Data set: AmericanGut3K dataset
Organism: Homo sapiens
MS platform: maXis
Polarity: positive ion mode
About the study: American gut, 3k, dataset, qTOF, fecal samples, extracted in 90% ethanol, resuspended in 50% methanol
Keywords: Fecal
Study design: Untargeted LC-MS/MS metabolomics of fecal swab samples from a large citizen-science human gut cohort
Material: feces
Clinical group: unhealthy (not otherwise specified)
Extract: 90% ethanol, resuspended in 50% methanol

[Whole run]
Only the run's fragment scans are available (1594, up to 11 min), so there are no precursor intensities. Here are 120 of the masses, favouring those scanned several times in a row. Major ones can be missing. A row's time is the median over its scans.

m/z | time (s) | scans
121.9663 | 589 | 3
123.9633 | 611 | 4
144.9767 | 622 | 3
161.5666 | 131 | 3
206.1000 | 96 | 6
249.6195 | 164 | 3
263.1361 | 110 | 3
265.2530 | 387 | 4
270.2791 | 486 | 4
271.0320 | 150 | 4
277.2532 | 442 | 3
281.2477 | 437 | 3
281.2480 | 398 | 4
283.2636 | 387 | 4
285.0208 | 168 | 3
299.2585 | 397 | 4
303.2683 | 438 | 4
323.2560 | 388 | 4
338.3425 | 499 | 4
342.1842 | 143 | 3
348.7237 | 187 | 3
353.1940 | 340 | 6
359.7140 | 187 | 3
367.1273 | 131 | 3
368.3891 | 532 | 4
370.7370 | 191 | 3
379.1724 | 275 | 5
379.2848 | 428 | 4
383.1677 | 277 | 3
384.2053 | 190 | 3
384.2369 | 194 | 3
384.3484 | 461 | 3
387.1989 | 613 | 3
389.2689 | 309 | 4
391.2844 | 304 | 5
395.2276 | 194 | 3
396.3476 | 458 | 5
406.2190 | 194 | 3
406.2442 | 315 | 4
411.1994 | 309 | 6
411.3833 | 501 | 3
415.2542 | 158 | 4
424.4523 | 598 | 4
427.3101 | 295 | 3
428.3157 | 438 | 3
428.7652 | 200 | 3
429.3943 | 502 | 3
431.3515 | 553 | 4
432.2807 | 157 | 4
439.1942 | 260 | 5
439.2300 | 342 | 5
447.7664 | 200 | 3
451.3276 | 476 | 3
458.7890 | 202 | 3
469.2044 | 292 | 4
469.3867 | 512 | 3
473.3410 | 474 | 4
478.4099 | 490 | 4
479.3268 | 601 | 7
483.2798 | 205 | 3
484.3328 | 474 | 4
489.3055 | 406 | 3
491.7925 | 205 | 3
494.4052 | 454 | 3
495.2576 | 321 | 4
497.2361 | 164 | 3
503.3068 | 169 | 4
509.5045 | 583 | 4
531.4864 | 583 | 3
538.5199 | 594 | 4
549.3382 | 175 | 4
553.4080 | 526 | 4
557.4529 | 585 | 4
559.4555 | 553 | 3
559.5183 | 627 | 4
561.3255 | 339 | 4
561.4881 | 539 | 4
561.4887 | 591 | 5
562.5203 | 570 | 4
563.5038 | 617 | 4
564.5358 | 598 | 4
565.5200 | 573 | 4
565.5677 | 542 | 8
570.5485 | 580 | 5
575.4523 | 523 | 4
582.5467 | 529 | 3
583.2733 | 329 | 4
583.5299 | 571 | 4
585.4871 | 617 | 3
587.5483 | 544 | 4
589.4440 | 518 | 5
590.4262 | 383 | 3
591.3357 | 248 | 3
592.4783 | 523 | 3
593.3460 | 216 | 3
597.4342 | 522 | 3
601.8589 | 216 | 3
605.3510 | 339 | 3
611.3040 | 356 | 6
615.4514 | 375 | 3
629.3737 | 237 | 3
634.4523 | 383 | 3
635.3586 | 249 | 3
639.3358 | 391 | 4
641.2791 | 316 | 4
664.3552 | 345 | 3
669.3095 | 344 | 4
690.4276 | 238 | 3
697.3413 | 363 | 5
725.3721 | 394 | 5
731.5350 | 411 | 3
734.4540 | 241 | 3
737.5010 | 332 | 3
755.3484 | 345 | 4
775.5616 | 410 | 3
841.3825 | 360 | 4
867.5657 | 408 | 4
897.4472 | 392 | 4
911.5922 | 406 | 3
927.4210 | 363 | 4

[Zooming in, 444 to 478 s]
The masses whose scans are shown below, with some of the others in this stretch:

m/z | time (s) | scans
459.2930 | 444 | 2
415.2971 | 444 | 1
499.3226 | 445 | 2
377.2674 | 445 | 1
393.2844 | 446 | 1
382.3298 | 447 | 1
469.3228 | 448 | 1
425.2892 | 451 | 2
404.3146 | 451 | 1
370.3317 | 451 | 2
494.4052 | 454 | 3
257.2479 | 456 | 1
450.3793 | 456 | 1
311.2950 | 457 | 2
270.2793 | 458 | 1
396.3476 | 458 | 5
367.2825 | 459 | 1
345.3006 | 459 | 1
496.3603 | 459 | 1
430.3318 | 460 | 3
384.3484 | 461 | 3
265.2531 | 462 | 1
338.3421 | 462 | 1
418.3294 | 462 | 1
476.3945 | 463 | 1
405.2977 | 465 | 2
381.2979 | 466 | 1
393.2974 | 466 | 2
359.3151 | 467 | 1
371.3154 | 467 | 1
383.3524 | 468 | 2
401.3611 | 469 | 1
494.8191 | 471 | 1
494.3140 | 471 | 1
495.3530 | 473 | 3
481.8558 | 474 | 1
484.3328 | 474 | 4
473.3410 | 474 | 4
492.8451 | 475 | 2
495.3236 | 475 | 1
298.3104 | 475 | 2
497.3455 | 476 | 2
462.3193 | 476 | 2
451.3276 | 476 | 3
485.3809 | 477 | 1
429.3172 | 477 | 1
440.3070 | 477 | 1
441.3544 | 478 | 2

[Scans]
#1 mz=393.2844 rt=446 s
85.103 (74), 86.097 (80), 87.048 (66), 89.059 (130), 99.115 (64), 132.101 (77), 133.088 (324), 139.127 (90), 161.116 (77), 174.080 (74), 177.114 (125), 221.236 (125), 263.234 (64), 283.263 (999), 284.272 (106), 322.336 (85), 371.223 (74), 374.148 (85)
Small ions: 89.059 C4H9O2+, 86.097 C5H12N+.

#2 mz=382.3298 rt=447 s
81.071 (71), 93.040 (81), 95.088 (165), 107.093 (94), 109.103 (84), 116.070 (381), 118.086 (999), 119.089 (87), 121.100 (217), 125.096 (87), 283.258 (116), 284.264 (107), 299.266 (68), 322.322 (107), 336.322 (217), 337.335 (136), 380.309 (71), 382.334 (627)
A weak lead: FA 18:1 amide of valine, C23H43NO3, [M+H]+. Estimated probability 0.66.
Fragment ions: 81.071 C6H9+; 116.070 C5H10NO2+; 118.086 C5H12NO2+; 125.096 C8H13O+; 382.334 precursor

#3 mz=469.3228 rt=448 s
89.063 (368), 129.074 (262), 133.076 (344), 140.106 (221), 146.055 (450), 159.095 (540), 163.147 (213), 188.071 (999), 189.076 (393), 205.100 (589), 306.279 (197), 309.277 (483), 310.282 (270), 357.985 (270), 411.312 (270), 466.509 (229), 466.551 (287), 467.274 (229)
Unassigned.

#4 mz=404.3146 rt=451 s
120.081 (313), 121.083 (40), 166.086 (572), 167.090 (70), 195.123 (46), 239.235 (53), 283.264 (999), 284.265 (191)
Appears at about the same time as scan 2, and the two masses fit one molecule, C23H43NO3, as [M+H]+ there and [M+Na]+ here. Going by this scan only: Tentatively Phe-C16:0, CCCCCCCCCCCCCCCC(=O)NC(Cc1ccccc1)C(=O)O or a related isomer (C25H41NO3, [M+H]+). Estimated probability 0.62. Likely class: Carboxylic acids and derivatives.
Fragment ions: 120.081 C8H10N+; 166.086 C9H12NO2+; 283.264 C18H35O2+

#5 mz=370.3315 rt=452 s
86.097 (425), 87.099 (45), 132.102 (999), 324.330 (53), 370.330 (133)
Composition C22H44NO3+; not identified further. This scan alone may not settle the call. Estimated probability 0.98.
Fragment ions: 86.097 C5H12N+; 132.102 C6H14NO2+; 370.330 precursor

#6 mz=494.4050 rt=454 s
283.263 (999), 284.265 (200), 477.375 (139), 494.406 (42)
Composition C26H56NO7+; not identified further. Much of the strong signal is not assigned to this ion.

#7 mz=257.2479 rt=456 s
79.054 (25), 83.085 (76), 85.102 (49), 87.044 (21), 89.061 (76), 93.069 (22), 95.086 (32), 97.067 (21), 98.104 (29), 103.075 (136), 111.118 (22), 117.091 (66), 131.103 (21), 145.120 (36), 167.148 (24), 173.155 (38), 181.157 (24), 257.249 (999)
C16H33O2+; most likely C16H32O2 as [M+H]+. No structure assigned. Estimated probability 0.89.
Fragment ions: 79.054 C6H7+; 83.085 C6H11+; 85.102 C6H13+; 87.044 C4H7O2+; 95.086 C7H11+; 103.075 C5H11O2+; 111.118 C8H15+; 117.091 C6H13O2+; 257.249 precursor
Chance of each structure for C16H32O2 [M+H]+: Methyl pentadecanoate, CCCCCCCCCCCCCCC(=O)OC, p=47%; Ethyl myristate, CCCCCCCCCCCCCC(=O)OCC, p=3%; not listed, p=50%

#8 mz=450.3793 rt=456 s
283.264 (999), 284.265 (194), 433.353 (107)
Composition C24H52NO6+; not identified further. Much of the strong signal is not assigned to this ion.

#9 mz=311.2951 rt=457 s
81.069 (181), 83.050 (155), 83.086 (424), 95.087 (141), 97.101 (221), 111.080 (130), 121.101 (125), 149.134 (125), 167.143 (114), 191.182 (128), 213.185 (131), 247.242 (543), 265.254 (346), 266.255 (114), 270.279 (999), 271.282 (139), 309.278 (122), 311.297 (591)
Composition C20H39O2+; not identified further. Estimated probability 1.00. Likely class: Fatty Acyls.
Fragment ions: 81.069 C6H9+; 83.050 C5H7O+; 83.086 C6H11+; 95.087 C7H11+; 97.101 C7H13+; 111.080 C7H11O+; 121.101 C9H13+; 149.134 C11H17+; 167.143 C11H19O+; 213.185 C13H25O2+ (loss of C7H14); 247.242 C18H31+; 265.254 C18H33O+ (loss of C2H6O); 311.297 precursor

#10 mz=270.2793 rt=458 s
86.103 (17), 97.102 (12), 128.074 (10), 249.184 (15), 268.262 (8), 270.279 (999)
Tentative composition C17H36NO+.

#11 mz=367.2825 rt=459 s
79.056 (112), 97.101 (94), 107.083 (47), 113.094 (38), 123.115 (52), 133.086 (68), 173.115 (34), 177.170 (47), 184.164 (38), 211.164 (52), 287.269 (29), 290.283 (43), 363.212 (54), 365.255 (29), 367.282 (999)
Tentative composition C20H40NaO4+. This scan alone may not settle the call.

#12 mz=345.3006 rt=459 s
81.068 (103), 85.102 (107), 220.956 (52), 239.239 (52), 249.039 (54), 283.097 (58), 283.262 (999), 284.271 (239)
Composition C20H41O4+; not identified further. This scan alone may not settle the call.

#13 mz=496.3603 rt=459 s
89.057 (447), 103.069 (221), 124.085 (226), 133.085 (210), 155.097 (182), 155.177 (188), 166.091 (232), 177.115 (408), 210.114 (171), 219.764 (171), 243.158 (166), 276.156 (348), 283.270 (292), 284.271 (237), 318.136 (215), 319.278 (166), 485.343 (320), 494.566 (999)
Tentative composition C28H50NO6+. This scan alone may not settle the call.

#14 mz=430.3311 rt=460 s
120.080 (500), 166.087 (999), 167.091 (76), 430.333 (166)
A weak lead: FA 18:1 amide of phenylalanine, C27H43NO3, [M+H]+. Estimated probability 0.65.
Fragment ions: 120.080 C8H10N+; 166.087 C9H12NO2+; 430.333 precursor

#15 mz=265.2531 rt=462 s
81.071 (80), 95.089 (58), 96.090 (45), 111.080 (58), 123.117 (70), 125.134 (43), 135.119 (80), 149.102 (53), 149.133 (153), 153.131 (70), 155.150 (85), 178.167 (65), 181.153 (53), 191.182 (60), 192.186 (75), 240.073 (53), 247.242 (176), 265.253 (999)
Composition C18H33O+; not identified further.

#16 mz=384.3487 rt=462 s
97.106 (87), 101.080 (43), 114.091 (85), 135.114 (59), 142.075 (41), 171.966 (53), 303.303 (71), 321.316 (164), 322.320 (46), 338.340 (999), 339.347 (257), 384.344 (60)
Tentative composition C23H46NO3+. Estimated probability 0.61.
Fragment ions: 114.091 C6H12NO+; 321.316 C22H41O+ (loss of CH5NO2); 338.340 C22H44NO+ (loss of CH2O2); 384.344 precursor

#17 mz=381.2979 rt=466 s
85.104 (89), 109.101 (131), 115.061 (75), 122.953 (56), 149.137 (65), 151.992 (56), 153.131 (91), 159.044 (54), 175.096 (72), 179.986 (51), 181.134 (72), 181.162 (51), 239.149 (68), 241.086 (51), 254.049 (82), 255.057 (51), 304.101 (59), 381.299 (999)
Tentative composition C23H41O4+. This scan alone may not settle the call.

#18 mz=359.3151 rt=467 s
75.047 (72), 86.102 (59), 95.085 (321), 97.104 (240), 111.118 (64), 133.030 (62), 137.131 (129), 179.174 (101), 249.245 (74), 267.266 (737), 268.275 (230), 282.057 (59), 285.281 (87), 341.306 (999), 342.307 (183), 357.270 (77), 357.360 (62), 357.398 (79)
Composition C21H43O4+; not identified further. This scan alone may not settle the call.

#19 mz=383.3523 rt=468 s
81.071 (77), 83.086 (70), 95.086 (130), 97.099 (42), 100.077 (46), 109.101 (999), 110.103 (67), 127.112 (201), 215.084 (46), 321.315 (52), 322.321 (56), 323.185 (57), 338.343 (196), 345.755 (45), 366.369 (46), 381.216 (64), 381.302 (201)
C24H47O3+; most likely C24H46O3 as [M+H]+. No structure assigned. Estimated probability 0.87.
Fragment ions: 81.071 C6H9+; 83.086 C6H11+; 95.086 C7H11+; 109.101 C8H13+; 127.112 C8H15O+; 321.315 C22H41O+ (loss of C2H6O2)

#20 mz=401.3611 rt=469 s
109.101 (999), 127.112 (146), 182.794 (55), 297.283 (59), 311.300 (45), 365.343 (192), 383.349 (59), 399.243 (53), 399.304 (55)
Tentative composition C24H49O4+. Another ion of the same compound would help confirm this. Estimated probability 0.85.
Fragment ions: 109.101 C8H13+; 127.112 C8H15O+; 365.343 C24H45O2+ (loss of 2 H2O)

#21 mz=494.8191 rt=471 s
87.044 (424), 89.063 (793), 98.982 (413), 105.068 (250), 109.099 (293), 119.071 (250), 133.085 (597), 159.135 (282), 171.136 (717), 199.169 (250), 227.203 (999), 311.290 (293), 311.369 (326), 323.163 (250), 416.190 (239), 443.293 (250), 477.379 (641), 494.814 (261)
Small ions: 119.071 C5H11O3+, 87.044 C4H7O2+.

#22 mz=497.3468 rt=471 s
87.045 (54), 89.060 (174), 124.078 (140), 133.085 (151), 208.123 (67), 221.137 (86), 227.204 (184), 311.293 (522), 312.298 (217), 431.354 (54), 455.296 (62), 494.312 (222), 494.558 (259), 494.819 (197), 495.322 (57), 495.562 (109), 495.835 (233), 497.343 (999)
Small ions: 89.060 C4H9O2+, 87.045 C4H7O2+. Often a marker: 89.060 (polyethylene glycol unit); isomers are possible.

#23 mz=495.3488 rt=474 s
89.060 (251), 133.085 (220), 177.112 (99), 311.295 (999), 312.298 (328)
Tentative composition C32H47O4+. This scan alone may not settle the call. Estimated probability 0.67.
Fragment ions: 311.295 C20H39O2+

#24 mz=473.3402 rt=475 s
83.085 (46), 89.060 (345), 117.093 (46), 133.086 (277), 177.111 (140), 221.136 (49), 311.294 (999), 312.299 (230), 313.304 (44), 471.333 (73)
Tentative composition C28H45N2O4+. This scan alone may not settle the call. Estimated probability 0.54.
Fragment ions: 83.085 C6H11+; 311.294 C20H39O2+

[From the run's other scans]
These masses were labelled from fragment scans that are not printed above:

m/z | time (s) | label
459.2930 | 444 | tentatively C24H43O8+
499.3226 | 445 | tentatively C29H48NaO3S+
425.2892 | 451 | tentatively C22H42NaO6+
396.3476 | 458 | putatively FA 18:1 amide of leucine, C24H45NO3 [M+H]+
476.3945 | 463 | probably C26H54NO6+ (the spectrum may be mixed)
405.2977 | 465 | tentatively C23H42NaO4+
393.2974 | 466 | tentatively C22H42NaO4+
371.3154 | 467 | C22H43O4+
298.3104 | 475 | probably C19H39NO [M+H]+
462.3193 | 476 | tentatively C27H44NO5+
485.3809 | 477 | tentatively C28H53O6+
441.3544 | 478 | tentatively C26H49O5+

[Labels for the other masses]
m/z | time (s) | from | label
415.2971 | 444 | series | probably an ethoxylated polymer, one of a series with steps of C2H4O
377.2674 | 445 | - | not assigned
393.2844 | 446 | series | probably an ethoxylated polymer, one of a series with steps of C2H4O
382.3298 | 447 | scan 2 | tentatively FA 18:1 amide of valine, C23H43NO3 [M+H]+
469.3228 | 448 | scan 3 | not assigned
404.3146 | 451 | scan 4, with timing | tentatively Phe-C16:0 or an isomer, C25H41NO3 [M+H]+, though it may just be [M+Na]+ of the molecule that gives 382.3298 (tentatively FA 18:1 amide of valine)
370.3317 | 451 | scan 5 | probably C22H44NO3+
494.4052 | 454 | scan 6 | probably C26H56NO7+ (the spectrum may be mixed)
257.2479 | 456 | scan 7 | probably C16H32O2 [M+H]+
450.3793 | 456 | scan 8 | probably C24H52NO6+ (the spectrum may be mixed)
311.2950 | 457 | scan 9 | C20H39O2+
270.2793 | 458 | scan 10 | tentatively C17H36NO+
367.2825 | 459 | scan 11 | tentatively C20H40NaO4+
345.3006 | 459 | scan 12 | probably C20H41O4+
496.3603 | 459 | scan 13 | tentatively C28H50NO6+
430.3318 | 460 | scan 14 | tentatively FA 18:1 amide of phenylalanine, C27H43NO3 [M+H]+
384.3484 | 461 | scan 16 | tentatively C23H46NO3+
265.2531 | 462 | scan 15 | probably C18H33O+
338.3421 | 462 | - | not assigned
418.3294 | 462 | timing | probably [M+Na]+ of the molecule that gives 396.3476 (putatively FA 18:1 amide of leucine)
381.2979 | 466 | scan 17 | tentatively C23H41O4+
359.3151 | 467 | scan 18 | probably C21H43O4+
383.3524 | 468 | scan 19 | probably C24H46O3 [M+H]+
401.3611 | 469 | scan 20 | tentatively C24H49O4+
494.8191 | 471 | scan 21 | not assigned
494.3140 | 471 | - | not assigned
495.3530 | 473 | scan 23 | tentatively C32H47O4+
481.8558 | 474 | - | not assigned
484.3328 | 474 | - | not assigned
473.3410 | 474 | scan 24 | tentatively C28H45N2O4+
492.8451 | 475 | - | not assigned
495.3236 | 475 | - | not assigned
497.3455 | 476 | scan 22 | not assigned
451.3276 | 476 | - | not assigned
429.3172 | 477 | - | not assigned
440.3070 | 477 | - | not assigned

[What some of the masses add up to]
- At 458 s, 2 masses probably come from one molecule, putatively FA 18:1 amide of leucine (C24H45NO3): 396.3476 [M+H]+ and 418.3294 [M+Na]+.